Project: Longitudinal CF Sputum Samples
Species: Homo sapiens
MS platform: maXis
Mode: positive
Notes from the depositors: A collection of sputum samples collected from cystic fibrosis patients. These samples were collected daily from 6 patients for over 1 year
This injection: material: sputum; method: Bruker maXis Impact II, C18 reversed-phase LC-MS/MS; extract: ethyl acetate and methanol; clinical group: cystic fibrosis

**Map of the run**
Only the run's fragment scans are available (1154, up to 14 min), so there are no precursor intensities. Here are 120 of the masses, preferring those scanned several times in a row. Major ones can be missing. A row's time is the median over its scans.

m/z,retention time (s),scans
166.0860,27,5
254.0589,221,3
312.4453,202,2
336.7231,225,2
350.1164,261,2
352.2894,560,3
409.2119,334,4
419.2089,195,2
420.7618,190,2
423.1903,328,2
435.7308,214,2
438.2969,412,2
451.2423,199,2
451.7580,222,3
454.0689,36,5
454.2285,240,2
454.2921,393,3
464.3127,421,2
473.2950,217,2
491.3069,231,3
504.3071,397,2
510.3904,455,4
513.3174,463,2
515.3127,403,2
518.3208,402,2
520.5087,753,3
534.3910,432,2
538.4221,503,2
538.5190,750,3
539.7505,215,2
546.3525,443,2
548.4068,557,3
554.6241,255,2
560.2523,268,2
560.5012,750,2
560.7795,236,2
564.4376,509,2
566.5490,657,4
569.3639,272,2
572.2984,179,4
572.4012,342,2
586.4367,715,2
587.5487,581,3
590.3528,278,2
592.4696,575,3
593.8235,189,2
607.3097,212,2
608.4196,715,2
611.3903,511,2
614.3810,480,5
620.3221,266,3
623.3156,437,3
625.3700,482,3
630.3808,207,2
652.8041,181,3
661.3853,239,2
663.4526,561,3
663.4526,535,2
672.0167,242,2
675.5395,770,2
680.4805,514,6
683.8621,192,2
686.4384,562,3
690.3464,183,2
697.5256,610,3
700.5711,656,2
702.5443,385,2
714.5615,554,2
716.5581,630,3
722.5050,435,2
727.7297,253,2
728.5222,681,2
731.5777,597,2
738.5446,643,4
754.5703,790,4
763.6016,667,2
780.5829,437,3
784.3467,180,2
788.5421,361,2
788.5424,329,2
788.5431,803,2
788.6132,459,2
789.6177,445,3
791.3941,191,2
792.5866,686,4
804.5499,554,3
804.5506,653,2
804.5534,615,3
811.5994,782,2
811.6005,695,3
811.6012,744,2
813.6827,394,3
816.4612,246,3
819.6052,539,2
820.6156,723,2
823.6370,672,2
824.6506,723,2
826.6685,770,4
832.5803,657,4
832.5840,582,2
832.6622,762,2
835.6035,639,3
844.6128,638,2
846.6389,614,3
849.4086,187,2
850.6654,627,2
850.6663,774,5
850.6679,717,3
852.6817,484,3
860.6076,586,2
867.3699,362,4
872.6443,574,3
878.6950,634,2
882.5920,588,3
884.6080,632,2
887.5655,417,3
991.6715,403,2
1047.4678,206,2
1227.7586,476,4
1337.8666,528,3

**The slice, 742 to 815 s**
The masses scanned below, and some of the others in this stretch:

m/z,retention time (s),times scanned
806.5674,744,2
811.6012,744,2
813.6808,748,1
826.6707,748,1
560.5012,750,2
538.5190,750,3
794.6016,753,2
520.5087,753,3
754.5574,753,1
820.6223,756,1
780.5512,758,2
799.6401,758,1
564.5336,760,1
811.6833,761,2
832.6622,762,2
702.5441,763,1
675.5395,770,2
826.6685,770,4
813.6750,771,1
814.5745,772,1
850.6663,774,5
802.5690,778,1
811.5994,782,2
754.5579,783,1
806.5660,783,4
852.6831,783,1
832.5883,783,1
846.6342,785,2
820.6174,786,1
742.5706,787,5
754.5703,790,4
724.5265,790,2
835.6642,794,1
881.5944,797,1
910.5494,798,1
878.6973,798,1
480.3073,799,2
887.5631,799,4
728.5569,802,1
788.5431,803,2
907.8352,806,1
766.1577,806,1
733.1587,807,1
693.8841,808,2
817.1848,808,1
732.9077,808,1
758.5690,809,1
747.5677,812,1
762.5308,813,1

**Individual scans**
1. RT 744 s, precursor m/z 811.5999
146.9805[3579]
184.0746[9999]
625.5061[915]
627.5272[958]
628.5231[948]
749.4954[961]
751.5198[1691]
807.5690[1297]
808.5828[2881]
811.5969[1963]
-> Probably PC 38:4, C46H84NO8P, as [M+H]+. The selected precursor is its M+1 isotope peak.

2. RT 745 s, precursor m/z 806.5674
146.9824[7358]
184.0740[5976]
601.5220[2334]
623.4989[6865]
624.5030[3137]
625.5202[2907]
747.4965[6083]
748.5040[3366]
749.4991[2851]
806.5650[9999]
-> Best ion formula, uncertain: C46H81NO8P+. Class: Glycerophospholipids.

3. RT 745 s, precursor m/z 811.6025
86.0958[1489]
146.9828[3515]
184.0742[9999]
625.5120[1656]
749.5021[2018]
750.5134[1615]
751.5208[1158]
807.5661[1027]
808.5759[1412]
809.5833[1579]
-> Probably PC 38:4, C46H84NO8P, as [M+H]+. The selected precursor is its M+1 isotope peak.

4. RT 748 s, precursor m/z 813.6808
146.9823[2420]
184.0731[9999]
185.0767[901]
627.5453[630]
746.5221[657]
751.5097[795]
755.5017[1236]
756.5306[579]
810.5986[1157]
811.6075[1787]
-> Probably SM 42:2;O2, C47H93N2O6P, as [M+H]+.

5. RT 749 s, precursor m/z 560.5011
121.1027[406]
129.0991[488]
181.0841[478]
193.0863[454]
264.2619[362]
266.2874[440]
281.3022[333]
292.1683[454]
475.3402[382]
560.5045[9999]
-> Composition C34H67NNaO3+; not identified further. This ion alone may not settle the call.

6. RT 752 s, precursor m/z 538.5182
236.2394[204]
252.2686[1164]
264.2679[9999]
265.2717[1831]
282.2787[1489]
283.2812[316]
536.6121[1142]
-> Fragments are those of a ceramide. Mass fits Cer 18:1;O2/16:0, C34H67NO3, as [M+H]+.

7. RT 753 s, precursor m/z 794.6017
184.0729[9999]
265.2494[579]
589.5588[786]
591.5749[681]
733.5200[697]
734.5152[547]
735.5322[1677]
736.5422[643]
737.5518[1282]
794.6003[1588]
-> A weak lead: PC O-38:5, C46H84NO7P, [M+H]+. This scan alone may not settle the call.

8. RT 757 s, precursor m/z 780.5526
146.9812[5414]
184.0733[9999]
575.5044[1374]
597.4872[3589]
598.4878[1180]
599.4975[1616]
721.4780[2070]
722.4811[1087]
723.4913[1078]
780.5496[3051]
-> Assigned ions: 723.4913 C39H73NaO8P+, 721.4780 C39H71NaO8P+, 575.5044 C37H67O4+, 146.9812 C2H5NaO4P+. Best ion formula, uncertain: C42H80NNaO8P+. Class: Glycerophospholipids.

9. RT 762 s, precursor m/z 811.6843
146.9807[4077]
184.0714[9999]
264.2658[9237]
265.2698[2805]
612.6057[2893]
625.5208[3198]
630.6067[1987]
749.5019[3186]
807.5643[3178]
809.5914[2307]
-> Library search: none. Formula: undetermined.

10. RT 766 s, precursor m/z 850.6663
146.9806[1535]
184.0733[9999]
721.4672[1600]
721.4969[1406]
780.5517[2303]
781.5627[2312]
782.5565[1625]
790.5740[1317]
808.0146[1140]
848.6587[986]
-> Probably PC O-42:5, C50H92NO7P, as [M+H]+.

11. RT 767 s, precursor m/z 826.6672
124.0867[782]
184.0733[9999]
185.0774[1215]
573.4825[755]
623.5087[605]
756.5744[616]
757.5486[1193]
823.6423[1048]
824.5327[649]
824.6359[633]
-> Ion C48H93NO7P+, likely [M+H]+ of C48H92NO7P; structure open.

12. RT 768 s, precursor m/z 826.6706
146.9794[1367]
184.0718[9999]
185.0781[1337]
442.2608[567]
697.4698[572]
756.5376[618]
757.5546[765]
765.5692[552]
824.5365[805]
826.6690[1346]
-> A weak lead: PC O-40:3, C48H92NO7P, [M+H]+. This scan alone may not settle the call.

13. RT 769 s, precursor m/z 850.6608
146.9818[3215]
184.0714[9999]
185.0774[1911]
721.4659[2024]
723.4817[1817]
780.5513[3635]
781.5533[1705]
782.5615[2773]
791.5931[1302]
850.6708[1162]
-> Best ion formula, uncertain: C50H93NO7P+. This scan alone may not settle the call. Some main peaks are unassigned, so the spectrum may be mixed.

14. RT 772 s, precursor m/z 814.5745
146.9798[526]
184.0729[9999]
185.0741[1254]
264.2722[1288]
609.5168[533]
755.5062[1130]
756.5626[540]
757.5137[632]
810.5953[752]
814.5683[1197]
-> Fragments: 757.5137 C45H74O7P+, 756.5626 C46H79NO5P+. A weak lead: PC O-40:8;O, C48H82NO8P, [M+H-H2O]+.

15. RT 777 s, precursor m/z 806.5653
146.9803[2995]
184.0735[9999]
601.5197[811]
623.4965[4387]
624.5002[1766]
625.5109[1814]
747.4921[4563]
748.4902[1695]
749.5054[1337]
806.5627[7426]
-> Fragment formulas: 749.5054 C41H75NaO8P+, 748.4902 C40H72NNaO8P+, 747.4921 C41H73NaO8P+, 601.5197 C39H69O4+. Best ion formula, uncertain: C44H82NNaO8P+. Class: Glycerophospholipids.

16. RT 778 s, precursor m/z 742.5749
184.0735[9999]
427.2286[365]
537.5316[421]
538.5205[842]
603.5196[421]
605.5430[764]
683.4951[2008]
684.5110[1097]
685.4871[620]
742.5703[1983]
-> Fragment formulas: 683.4951 C39H72O7P+, 538.5205 C34H68NO3+. Probably PC O-34:3, C42H80NO7P, as [M+H]+.

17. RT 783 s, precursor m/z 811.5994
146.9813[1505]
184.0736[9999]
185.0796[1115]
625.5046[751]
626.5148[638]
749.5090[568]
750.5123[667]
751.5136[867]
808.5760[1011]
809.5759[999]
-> A weak lead: PC 38:4, C46H84NO8P, [M+H]+. The selected precursor is its M+1 isotope peak.

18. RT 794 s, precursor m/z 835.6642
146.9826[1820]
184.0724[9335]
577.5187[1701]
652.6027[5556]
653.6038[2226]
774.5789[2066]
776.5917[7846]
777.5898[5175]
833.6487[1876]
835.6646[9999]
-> Assigned product ions: 777.5898 C43H83N2NaO6P+, 776.5917 C44H84NNaO6P+. Composition C47H93N2NaO6P+; not identified further.

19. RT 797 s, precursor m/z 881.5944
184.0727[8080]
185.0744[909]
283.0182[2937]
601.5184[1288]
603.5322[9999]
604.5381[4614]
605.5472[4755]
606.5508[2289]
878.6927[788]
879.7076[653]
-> Best ion formula, uncertain: C45H87NO13P+. The selected precursor is its M+1 isotope peak.

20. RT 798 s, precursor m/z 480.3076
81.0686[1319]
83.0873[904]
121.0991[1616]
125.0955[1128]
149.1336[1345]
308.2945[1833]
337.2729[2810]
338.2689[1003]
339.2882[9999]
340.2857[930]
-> Assigned ions: 339.2882 C21H39O3+, 337.2729 C21H37O3+. lysophosphatidylethanolamine; LPE 18:1; C23H46NO7P; [M+H]+.

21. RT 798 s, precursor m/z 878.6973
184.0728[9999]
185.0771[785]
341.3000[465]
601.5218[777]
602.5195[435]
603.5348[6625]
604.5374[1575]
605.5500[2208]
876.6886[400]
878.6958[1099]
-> Fragment formulas: 605.5500 C39H73O4+, 603.5348 C39H71O4+, 601.5218 C39H69O4+. Lipid: PC O-44:5 (C52H96NO7P, [M+H]+).

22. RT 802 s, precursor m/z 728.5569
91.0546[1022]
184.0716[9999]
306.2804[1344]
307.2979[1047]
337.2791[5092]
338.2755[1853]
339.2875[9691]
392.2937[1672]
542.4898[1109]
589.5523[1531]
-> Peaks explained: 589.5523 C39H73O3+, 542.4898 C36H64NO2+, 339.2875 C21H39O3+, 307.2979 C21H39O+, 306.2804 C20H36NO+, 91.0546 C7H7+. Composition C41H79NO7P+; not identified further. Class: Glycerophospholipids.

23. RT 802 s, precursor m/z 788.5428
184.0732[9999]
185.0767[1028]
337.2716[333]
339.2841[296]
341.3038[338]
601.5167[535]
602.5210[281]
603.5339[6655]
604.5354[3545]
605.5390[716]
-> Peaks explained: 603.5339 C39H71O4+, 601.5167 C39H69O4+. [M+H]+ of PS 36:2, C42H78NO10P (rule-based lipid annotation).

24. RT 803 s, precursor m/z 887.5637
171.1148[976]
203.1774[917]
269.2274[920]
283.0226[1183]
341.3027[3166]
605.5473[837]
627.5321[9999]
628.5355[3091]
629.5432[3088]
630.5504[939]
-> Assigned ions: 627.5321 C41H71O4+, 341.3027 C21H41O3+, 269.2274 C20H29+. Ion C47H84O13P+, likely [M+H]+ of C47H83O13P; structure open.

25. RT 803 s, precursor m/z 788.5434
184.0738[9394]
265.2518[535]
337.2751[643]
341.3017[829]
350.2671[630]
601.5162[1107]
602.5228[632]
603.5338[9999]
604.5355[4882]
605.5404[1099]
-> Fragments: 603.5338 C39H71O4+, 602.5228 C35H73NO4P+, 601.5162 C39H69O4+, 350.2671 C21H36NO3+. PS 36:2, C42H78NO10P, [M+H]+; phosphatidylserine by its class-specific fragments.

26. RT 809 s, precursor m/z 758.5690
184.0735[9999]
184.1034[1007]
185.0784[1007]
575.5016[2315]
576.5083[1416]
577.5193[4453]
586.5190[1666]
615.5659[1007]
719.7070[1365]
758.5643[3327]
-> Fragment formulas: 615.5659 C41H75O3+, 586.5190 C38H68NO3+, 577.5193 C37H69O4+, 576.5083 C33H71NO4P+, 575.5016 C37H67O4+. phosphatidylcholine; PC 34:2; C42H80NO8P; [M+H]+.

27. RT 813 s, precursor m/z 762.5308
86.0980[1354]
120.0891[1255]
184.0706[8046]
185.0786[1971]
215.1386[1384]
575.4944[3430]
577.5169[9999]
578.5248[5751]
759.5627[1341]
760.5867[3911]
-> Assigned ions: 578.5248 C33H73NO4P+, 577.5169 C37H69O4+. Fragments are those of a phosphatidylserine. Mass fits PS 34:1, C40H76NO10P, as [M+H]+.

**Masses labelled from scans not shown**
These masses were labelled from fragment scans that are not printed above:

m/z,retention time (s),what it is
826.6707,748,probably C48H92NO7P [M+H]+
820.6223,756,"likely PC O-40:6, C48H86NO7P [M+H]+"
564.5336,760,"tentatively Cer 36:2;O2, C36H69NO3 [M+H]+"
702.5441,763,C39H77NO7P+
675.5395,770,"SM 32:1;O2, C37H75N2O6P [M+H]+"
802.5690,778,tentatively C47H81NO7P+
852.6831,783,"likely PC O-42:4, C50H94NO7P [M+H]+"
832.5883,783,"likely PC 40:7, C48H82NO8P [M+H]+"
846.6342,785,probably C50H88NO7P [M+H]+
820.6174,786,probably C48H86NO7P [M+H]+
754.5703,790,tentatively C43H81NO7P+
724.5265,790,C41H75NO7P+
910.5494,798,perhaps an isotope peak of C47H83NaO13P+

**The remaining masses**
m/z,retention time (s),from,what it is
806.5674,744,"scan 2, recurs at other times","tentatively C46H81NO8P+ (perhaps background, or a peak's tail)"
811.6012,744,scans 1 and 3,perhaps an isotope peak of C46H85NO8P+
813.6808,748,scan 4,"likely SM 42:2;O2, C47H93N2O6P [M+H]+"
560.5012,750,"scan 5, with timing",probably [M+Na]+ of the molecule that gives 538.5190 (Cer 18:1;O2/16:0)
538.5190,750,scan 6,"Cer 18:1;O2/16:0, C34H67NO3 [M+H]+"
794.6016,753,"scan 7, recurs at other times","tentatively PC O-38:5, C46H84NO7P [M+H]+ (perhaps background, or a peak's tail)"
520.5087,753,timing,probably [M+H-H2O]+ of the molecule that gives 538.5190 (Cer 18:1;O2/16:0)
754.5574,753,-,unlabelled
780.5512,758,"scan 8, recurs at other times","tentatively C42H80NNaO8P+ (perhaps background, or a peak's tail)"
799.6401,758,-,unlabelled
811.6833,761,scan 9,unlabelled
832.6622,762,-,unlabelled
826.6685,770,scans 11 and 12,"tentatively PC O-40:3, C48H92NO7P [M+H]+"
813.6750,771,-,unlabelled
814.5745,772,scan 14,"tentatively PC O-40:8;O, C48H82NO8P [M+H-H2O]+"
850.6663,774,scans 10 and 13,"likely PC O-42:5, C50H92NO7P [M+H]+"
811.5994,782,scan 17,perhaps an isotope peak of C46H85NO8P+
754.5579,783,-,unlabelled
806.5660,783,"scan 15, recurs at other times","tentatively C44H82NNaO8P+ (perhaps background, or a peak's tail)"
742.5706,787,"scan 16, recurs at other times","likely PC O-34:3, C42H80NO7P [M+H]+ (perhaps background, or a peak's tail)"
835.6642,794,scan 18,C47H93N2NaO6P+
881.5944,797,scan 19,perhaps an isotope peak of C45H87NO13P+
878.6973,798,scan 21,"PC O-44:5, C52H96NO7P [M+H]+"
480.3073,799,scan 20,"LPE 18:1, C23H46NO7P [M+H]+"
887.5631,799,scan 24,probably C47H83O13P [M+H]+
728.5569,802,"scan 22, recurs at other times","C41H79NO7P+ (perhaps background, or a peak's tail)"
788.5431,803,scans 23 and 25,"PS 36:2, C42H78NO10P [M+H]+"
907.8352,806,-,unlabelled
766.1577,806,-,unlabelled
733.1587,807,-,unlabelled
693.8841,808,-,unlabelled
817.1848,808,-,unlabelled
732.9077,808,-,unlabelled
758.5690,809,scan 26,"PC 34:2, C42H80NO8P [M+H]+"
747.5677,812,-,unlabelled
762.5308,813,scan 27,"PS 34:1, C40H76NO10P [M+H]+"

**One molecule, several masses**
- At 750 s, 3 masses probably come from one molecule, Cer 18:1;O2/16:0 (C34H67NO3): 538.5190 [M+H]+, 560.5012 [M+Na]+ and 520.5087 [M+H-H2O]+.